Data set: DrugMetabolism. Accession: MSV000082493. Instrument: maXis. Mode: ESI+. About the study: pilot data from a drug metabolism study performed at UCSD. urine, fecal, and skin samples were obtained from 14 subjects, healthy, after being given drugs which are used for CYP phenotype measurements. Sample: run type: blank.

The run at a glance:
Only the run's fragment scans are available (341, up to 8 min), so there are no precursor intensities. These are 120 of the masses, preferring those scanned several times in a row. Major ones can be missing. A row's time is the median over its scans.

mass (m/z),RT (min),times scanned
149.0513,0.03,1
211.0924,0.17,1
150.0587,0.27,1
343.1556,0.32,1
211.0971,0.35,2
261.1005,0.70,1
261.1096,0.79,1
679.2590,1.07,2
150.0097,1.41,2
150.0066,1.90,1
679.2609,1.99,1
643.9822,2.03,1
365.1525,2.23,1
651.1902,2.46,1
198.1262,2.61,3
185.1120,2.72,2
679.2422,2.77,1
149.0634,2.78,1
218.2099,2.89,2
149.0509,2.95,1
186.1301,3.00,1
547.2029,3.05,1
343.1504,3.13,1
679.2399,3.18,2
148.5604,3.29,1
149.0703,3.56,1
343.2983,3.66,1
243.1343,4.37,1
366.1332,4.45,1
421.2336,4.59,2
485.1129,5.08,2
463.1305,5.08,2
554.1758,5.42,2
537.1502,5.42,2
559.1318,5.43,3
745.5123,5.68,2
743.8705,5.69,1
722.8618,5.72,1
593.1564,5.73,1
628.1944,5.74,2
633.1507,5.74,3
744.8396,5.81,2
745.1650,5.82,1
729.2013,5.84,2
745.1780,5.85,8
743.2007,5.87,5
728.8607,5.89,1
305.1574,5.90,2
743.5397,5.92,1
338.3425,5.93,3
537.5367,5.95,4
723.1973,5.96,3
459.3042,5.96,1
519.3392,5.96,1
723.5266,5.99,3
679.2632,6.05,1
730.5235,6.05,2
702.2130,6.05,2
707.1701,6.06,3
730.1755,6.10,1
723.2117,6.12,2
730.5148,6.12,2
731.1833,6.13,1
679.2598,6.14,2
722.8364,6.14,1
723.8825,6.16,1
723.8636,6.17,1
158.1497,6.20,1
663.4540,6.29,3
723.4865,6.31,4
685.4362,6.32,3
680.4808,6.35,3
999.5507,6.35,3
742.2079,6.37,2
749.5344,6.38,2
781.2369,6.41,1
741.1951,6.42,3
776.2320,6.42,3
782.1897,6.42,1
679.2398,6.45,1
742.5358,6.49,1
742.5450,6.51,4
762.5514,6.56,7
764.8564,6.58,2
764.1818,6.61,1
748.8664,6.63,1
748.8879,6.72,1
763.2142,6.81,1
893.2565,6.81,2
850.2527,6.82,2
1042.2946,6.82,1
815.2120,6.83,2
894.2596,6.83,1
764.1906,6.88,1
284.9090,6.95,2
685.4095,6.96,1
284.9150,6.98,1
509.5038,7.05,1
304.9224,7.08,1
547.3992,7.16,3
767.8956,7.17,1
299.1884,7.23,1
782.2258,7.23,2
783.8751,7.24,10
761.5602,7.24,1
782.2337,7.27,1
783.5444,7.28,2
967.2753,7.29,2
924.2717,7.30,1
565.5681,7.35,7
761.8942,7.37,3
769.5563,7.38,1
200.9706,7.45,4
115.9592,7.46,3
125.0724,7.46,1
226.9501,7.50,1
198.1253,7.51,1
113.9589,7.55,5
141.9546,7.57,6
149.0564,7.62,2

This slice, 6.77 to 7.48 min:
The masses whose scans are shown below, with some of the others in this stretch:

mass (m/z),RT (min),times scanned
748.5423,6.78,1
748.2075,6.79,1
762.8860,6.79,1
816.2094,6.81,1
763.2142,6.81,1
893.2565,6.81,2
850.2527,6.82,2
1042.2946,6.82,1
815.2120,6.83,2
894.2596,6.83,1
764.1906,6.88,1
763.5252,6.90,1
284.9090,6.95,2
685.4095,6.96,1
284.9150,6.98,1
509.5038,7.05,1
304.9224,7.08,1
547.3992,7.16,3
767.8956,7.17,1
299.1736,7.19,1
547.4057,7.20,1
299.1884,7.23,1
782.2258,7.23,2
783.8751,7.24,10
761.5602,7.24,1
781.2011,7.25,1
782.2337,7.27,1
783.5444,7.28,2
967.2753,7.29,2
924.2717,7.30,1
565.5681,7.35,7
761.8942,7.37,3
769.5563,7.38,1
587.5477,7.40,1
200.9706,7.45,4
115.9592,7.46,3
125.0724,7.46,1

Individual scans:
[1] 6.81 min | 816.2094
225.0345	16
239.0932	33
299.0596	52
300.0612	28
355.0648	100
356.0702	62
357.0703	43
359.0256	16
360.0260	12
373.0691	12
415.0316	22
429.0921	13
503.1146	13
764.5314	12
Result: Likely siloxane background ion. This scan alone may not settle the call. Confidence 0.93.

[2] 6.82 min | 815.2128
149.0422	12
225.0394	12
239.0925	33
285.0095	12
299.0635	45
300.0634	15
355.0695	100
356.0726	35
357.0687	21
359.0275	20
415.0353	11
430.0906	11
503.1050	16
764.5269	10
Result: Likely siloxane background ion. Confidence 0.95.

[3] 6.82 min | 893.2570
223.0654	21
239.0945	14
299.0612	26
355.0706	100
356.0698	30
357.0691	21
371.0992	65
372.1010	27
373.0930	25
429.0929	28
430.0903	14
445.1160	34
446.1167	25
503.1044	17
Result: Likely siloxane background ion. This scan alone may not settle the call. Confidence 0.93.

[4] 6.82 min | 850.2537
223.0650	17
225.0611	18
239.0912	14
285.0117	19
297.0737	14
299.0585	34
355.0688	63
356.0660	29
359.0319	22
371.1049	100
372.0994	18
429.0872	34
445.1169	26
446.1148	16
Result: Likely siloxane background ion. This scan alone may not settle the call. Confidence 0.93.

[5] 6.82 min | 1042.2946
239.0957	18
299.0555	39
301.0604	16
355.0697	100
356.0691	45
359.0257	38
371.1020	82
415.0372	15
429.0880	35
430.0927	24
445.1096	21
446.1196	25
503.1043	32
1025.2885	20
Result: Likely siloxane background ion. This scan alone may not settle the call. Confidence 0.93.

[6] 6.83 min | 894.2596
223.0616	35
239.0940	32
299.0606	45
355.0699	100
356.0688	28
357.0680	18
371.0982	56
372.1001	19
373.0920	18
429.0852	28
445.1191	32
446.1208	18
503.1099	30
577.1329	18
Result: Likely siloxane background ion. This scan alone may not settle the call. Confidence 0.93.

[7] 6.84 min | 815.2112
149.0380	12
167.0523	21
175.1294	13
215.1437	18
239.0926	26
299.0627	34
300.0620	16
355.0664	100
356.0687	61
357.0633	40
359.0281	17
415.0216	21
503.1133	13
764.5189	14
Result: Likely siloxane background ion. This scan alone may not settle the call. Confidence 0.93.

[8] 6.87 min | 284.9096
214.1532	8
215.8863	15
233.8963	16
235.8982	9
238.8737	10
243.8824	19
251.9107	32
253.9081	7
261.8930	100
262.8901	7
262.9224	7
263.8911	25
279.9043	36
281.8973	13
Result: Likely inorganic or metal-containing ion. This scan alone may not settle the call. Confidence 0.73.

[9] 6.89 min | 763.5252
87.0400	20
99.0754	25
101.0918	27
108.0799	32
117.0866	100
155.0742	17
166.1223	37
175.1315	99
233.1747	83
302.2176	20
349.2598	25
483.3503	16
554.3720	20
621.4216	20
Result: Best ion formula, uncertain: C42H77NaO8P+. Another ion of the same compound would help confirm this. Confidence 0.62.
Annotated peaks: 483.3503 = C26H53NaO4P+; 233.1747 = C12H25O4+; 175.1315 = C9H19O3+

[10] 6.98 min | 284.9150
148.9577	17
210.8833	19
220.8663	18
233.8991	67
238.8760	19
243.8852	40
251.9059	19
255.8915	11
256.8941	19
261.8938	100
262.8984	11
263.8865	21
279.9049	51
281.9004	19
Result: Likely inorganic or metal-containing ion. This scan alone may not settle the call. Confidence 0.78.

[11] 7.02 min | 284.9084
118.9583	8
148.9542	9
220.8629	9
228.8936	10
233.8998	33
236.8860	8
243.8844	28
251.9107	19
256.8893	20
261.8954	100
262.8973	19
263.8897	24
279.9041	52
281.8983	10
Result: Likely inorganic or metal-containing ion. This scan alone may not settle the call. Confidence 0.64.

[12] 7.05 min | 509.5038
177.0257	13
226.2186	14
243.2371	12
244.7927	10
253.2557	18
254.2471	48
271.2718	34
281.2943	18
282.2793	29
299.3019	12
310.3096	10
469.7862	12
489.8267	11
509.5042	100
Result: The ion is C32H65N2O2+. This scan alone may not settle the call.

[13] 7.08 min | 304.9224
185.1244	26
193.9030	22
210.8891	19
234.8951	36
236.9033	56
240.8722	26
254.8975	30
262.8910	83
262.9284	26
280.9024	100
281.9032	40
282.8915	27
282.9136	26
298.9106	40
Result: Best ion formula, uncertain: C6H7Cl2N2O4S2+. This scan alone may not settle the call.

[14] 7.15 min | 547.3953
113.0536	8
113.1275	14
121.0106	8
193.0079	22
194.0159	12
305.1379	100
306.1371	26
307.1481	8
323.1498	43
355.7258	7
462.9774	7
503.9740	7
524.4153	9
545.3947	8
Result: C33H55O6+; most likely C33H54O6 as [M+H]+. No structure assigned. Confidence 0.76. Likely class: Benzene and substituted derivatives.
Annotated peaks: 323.1498 = C17H23O6+; 305.1379 = C17H21O5+
Structure candidates for C33H54O6 [M+H]+, most likely first: Tris(2-ethylhexyl)trimellitate, CCCCC(CC)COC(=O)c1ccc(C(=O)OCC(CC)CCCC)c(C(=O)OCC(CC)CCCC)c1 0.23; trioctyl benzene-1,2,4-tricarboxylate, CCCCCCCCOC(=O)c1ccc(C(=O)OCCCCCCCC)c(C(=O)OCCCCCCCC)c1 0.10; something else 0.67

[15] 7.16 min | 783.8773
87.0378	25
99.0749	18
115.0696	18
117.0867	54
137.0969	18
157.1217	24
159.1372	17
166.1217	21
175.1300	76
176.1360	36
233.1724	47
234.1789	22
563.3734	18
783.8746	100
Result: Unassigned.

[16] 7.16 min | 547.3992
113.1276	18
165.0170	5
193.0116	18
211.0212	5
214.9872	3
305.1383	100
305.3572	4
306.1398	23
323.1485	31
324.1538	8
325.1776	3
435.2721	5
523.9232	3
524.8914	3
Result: C33H55O6+; most likely C33H54O6 as [M+H]+. No structure assigned. Confidence 0.94. Likely class: Benzene and substituted derivatives.
Annotated peaks: 435.2721 = C25H39O6+; 323.1485 = C17H23O6+; 305.1383 = C17H21O5+; 211.0212 = C9H7O6+; 193.0116 = C9H5O5+; 165.0170 = C8H5O4+

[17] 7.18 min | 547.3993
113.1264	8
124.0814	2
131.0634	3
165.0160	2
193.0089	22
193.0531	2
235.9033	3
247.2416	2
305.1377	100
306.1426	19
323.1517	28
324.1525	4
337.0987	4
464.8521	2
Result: C33H55O6+; most likely C33H54O6 as [M+H]+. No structure assigned. This scan alone may not settle the call. Confidence 0.87.
Annotated peaks: 305.1377 = C17H21O5+
Structure candidates for C33H54O6 [M+H]+, most likely first: Tris(2-ethylhexyl)trimellitate, CCCCC(CC)COC(=O)c1ccc(C(=O)OCC(CC)CCCC)c(C(=O)OCC(CC)CCCC)c1 0.33; trioctyl benzene-1,2,4-tricarboxylate, CCCCCCCCOC(=O)c1ccc(C(=O)OCCCCCCCC)c(C(=O)OCCCCCCCC)c1 0.15; tris(2-methylheptyl) benzene-1,2,4-tricarboxylate, CCCCCC(C)COC(=O)c1ccc(C(=O)OCC(C)CCCCC)c(C(=O)OCC(C)CCCCC)c1 0.15; something else 0.37

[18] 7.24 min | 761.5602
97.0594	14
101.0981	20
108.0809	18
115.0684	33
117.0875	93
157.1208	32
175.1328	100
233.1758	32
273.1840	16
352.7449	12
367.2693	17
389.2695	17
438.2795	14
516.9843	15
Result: Unknown.

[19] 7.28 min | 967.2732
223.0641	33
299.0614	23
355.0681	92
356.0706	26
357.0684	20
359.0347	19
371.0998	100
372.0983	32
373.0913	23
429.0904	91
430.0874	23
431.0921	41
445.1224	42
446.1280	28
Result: Likely siloxane background ion. Confidence 0.95.

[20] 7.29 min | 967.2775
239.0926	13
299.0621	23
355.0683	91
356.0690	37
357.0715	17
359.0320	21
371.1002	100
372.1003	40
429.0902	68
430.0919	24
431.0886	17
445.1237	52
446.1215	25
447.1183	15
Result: Likely siloxane background ion. Confidence 0.95.

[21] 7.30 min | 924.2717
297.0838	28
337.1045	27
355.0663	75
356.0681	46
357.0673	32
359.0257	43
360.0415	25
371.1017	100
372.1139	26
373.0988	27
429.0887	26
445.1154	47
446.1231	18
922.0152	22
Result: Likely siloxane background ion. This scan alone may not settle the call. Confidence 0.93.

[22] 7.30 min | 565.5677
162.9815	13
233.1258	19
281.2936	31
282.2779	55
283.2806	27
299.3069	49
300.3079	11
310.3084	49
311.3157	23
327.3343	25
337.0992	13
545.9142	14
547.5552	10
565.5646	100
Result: Best ion formula, uncertain: C36H73N2O2+.

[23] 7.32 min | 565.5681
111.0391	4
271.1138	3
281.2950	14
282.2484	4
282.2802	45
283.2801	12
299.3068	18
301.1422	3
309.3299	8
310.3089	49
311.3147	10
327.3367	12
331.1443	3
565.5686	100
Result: Likely N-[2-(hexadecanoylamino)ethyl]octadecanamide, CCCCCCCCCCCCCCCCCC(=O)NCCNC(=O)CCCCCCCCCCCCCCC or a close isomer (C36H72N2O2, [M+H]+). Confidence 0.71.
Annotated peaks: 565.5686 = precursor; 327.3367 = C20H43N2O+; 310.3089 = C20H40NO+; 299.3068 = C18H39N2O+; 282.2802 = C18H36NO+; 281.2950 = C18H37N2+

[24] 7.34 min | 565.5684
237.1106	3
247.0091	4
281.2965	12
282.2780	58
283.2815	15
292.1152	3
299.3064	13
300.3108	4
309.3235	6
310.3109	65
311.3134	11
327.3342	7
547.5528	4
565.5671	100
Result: Likely N-[2-(hexadecanoylamino)ethyl]octadecanamide, CCCCCCCCCCCCCCCCCC(=O)NCCNC(=O)CCCCCCCCCCCCCCC or a close isomer (C36H72N2O2, [M+H]+). Confidence 0.71.
Annotated peaks: 565.5671 = precursor; 547.5528 = C36H71N2O+; 327.3342 = C20H43N2O+; 310.3109 = C20H40NO+; 309.3235 = C20H41N2+; 299.3064 = C18H39N2O+; 282.2780 = C18H36NO+; 281.2965 = C18H37N2+

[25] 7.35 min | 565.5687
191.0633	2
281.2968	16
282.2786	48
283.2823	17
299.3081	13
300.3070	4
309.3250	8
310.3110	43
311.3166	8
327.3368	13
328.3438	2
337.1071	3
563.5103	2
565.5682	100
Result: Likely N-[2-(hexadecanoylamino)ethyl]octadecanamide, CCCCCCCCCCCCCCCCCC(=O)NCCNC(=O)CCCCCCCCCCCCCCC or a close isomer (C36H72N2O2, [M+H]+). Confidence 0.72.
Annotated peaks: 565.5682 = precursor; 327.3368 = C20H43N2O+; 310.3110 = C20H40NO+; 309.3250 = C20H41N2+; 282.2786 = C18H36NO+; 281.2968 = C18H37N2+

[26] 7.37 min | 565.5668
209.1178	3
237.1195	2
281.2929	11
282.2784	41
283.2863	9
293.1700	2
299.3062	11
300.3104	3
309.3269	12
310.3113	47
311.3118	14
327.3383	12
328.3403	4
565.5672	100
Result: Likely N-[2-(hexadecanoylamino)ethyl]octadecanamide, CCCCCCCCCCCCCCCCCC(=O)NCCNC(=O)CCCCCCCCCCCCCCC or a close isomer (C36H72N2O2, [M+H]+). Confidence 0.72.
Annotated peaks: 565.5672 = precursor; 327.3383 = C20H43N2O+; 310.3113 = C20H40NO+; 309.3269 = C20H41N2+; 299.3062 = C18H39N2O+; 282.2784 = C18H36NO+; 281.2929 = C18H37N2+

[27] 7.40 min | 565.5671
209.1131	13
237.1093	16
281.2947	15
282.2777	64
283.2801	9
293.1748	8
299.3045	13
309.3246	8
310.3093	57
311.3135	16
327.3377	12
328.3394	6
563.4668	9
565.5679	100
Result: [M+H]+ of C36H72N2O2; a weak lead is N-[2-(hexadecanoylamino)ethyl]octadecanamide, CCCCCCCCCCCCCCCCCC(=O)NCCNC(=O)CCCCCCCCCCCCCCC or something close to it. This scan alone may not settle the call. Confidence 0.69.
Annotated peaks: 565.5679 = precursor; 327.3377 = C20H43N2O+; 310.3093 = C20H40NO+; 309.3246 = C20H41N2+; 299.3045 = C18H39N2O+; 282.2777 = C18H36NO+; 281.2947 = C18H37N2+

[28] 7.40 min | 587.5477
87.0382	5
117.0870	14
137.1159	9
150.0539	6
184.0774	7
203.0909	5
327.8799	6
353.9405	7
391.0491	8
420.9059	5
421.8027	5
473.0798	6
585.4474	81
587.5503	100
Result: Comes out with scan 23, and the two masses fit one molecule, C36H72N2O2, as [M+H]+ there and [M+Na]+ here. That would make the ion C36H72N2NaO2+.

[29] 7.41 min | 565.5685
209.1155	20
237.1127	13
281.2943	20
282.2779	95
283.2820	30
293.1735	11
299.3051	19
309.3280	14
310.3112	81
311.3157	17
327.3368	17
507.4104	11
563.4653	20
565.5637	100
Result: [M+H]+ of C36H72N2O2; a weak lead is N-[2-(hexadecanoylamino)ethyl]octadecanamide, CCCCCCCCCCCCCCCCCC(=O)NCCNC(=O)CCCCCCCCCCCCCCC or something close to it. This scan alone may not settle the call. Confidence 0.69.
Annotated peaks: 565.5637 = precursor; 327.3368 = C20H43N2O+; 310.3112 = C20H40NO+; 309.3280 = C20H41N2+; 299.3051 = C18H39N2O+; 282.2779 = C18H36NO+; 281.2943 = C18H37N2+

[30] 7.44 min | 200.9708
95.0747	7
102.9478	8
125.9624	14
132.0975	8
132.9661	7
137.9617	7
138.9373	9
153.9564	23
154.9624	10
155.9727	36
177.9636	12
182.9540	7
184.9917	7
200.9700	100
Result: Likely inorganic or metal-containing ion. This scan alone may not settle the call. Confidence 0.77.

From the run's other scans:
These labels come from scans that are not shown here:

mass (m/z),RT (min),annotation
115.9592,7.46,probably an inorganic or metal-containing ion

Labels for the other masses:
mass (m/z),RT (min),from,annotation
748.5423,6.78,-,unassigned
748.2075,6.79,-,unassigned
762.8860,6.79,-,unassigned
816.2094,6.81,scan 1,probably a siloxane background ion
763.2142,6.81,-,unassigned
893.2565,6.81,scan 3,probably a siloxane background ion
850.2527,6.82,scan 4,probably a siloxane background ion
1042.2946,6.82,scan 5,probably a siloxane background ion
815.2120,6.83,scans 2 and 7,probably a siloxane background ion
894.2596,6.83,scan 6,probably a siloxane background ion
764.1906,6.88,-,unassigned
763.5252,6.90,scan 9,tentatively C42H77NaO8P+
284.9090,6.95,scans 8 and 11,probably an inorganic or metal-containing ion
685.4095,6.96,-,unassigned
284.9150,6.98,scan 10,probably an inorganic or metal-containing ion
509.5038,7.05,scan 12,probably C32H65N2O2+
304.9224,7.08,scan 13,tentatively C6H7Cl2N2O4S2+
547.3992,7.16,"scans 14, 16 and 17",probably C33H54O6 [M+H]+
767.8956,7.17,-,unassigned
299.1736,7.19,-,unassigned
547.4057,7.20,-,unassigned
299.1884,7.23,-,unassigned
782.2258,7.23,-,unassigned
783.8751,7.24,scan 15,unassigned
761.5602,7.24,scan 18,unassigned
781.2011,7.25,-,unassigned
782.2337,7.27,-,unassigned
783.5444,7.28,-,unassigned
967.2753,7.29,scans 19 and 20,probably a siloxane background ion
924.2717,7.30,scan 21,probably a siloxane background ion
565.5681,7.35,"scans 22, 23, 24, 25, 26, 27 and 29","likely N-[2-(hexadecanoylamino)ethyl]octadecanamide or an isomer, C36H72N2O2 [M+H]+, usually a lab contaminant"
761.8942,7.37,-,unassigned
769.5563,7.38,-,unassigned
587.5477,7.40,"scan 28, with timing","probably [M+Na]+ of the molecule that gives 565.5681 (likely N-[2-(hexadecanoylamino)ethyl]octadecanamide or an isomer), usually a lab contaminant"
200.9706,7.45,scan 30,probably an inorganic or metal-containing ion
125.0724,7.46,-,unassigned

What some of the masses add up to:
- At 7.35 min, 2 masses probably come from one molecule, likely N-[2-(hexadecanoylamino)ethyl]octadecanamide or an isomer (C36H72N2O2), usually a lab contaminant: 565.5681 [M+H]+ and 587.5477 [M+Na]+.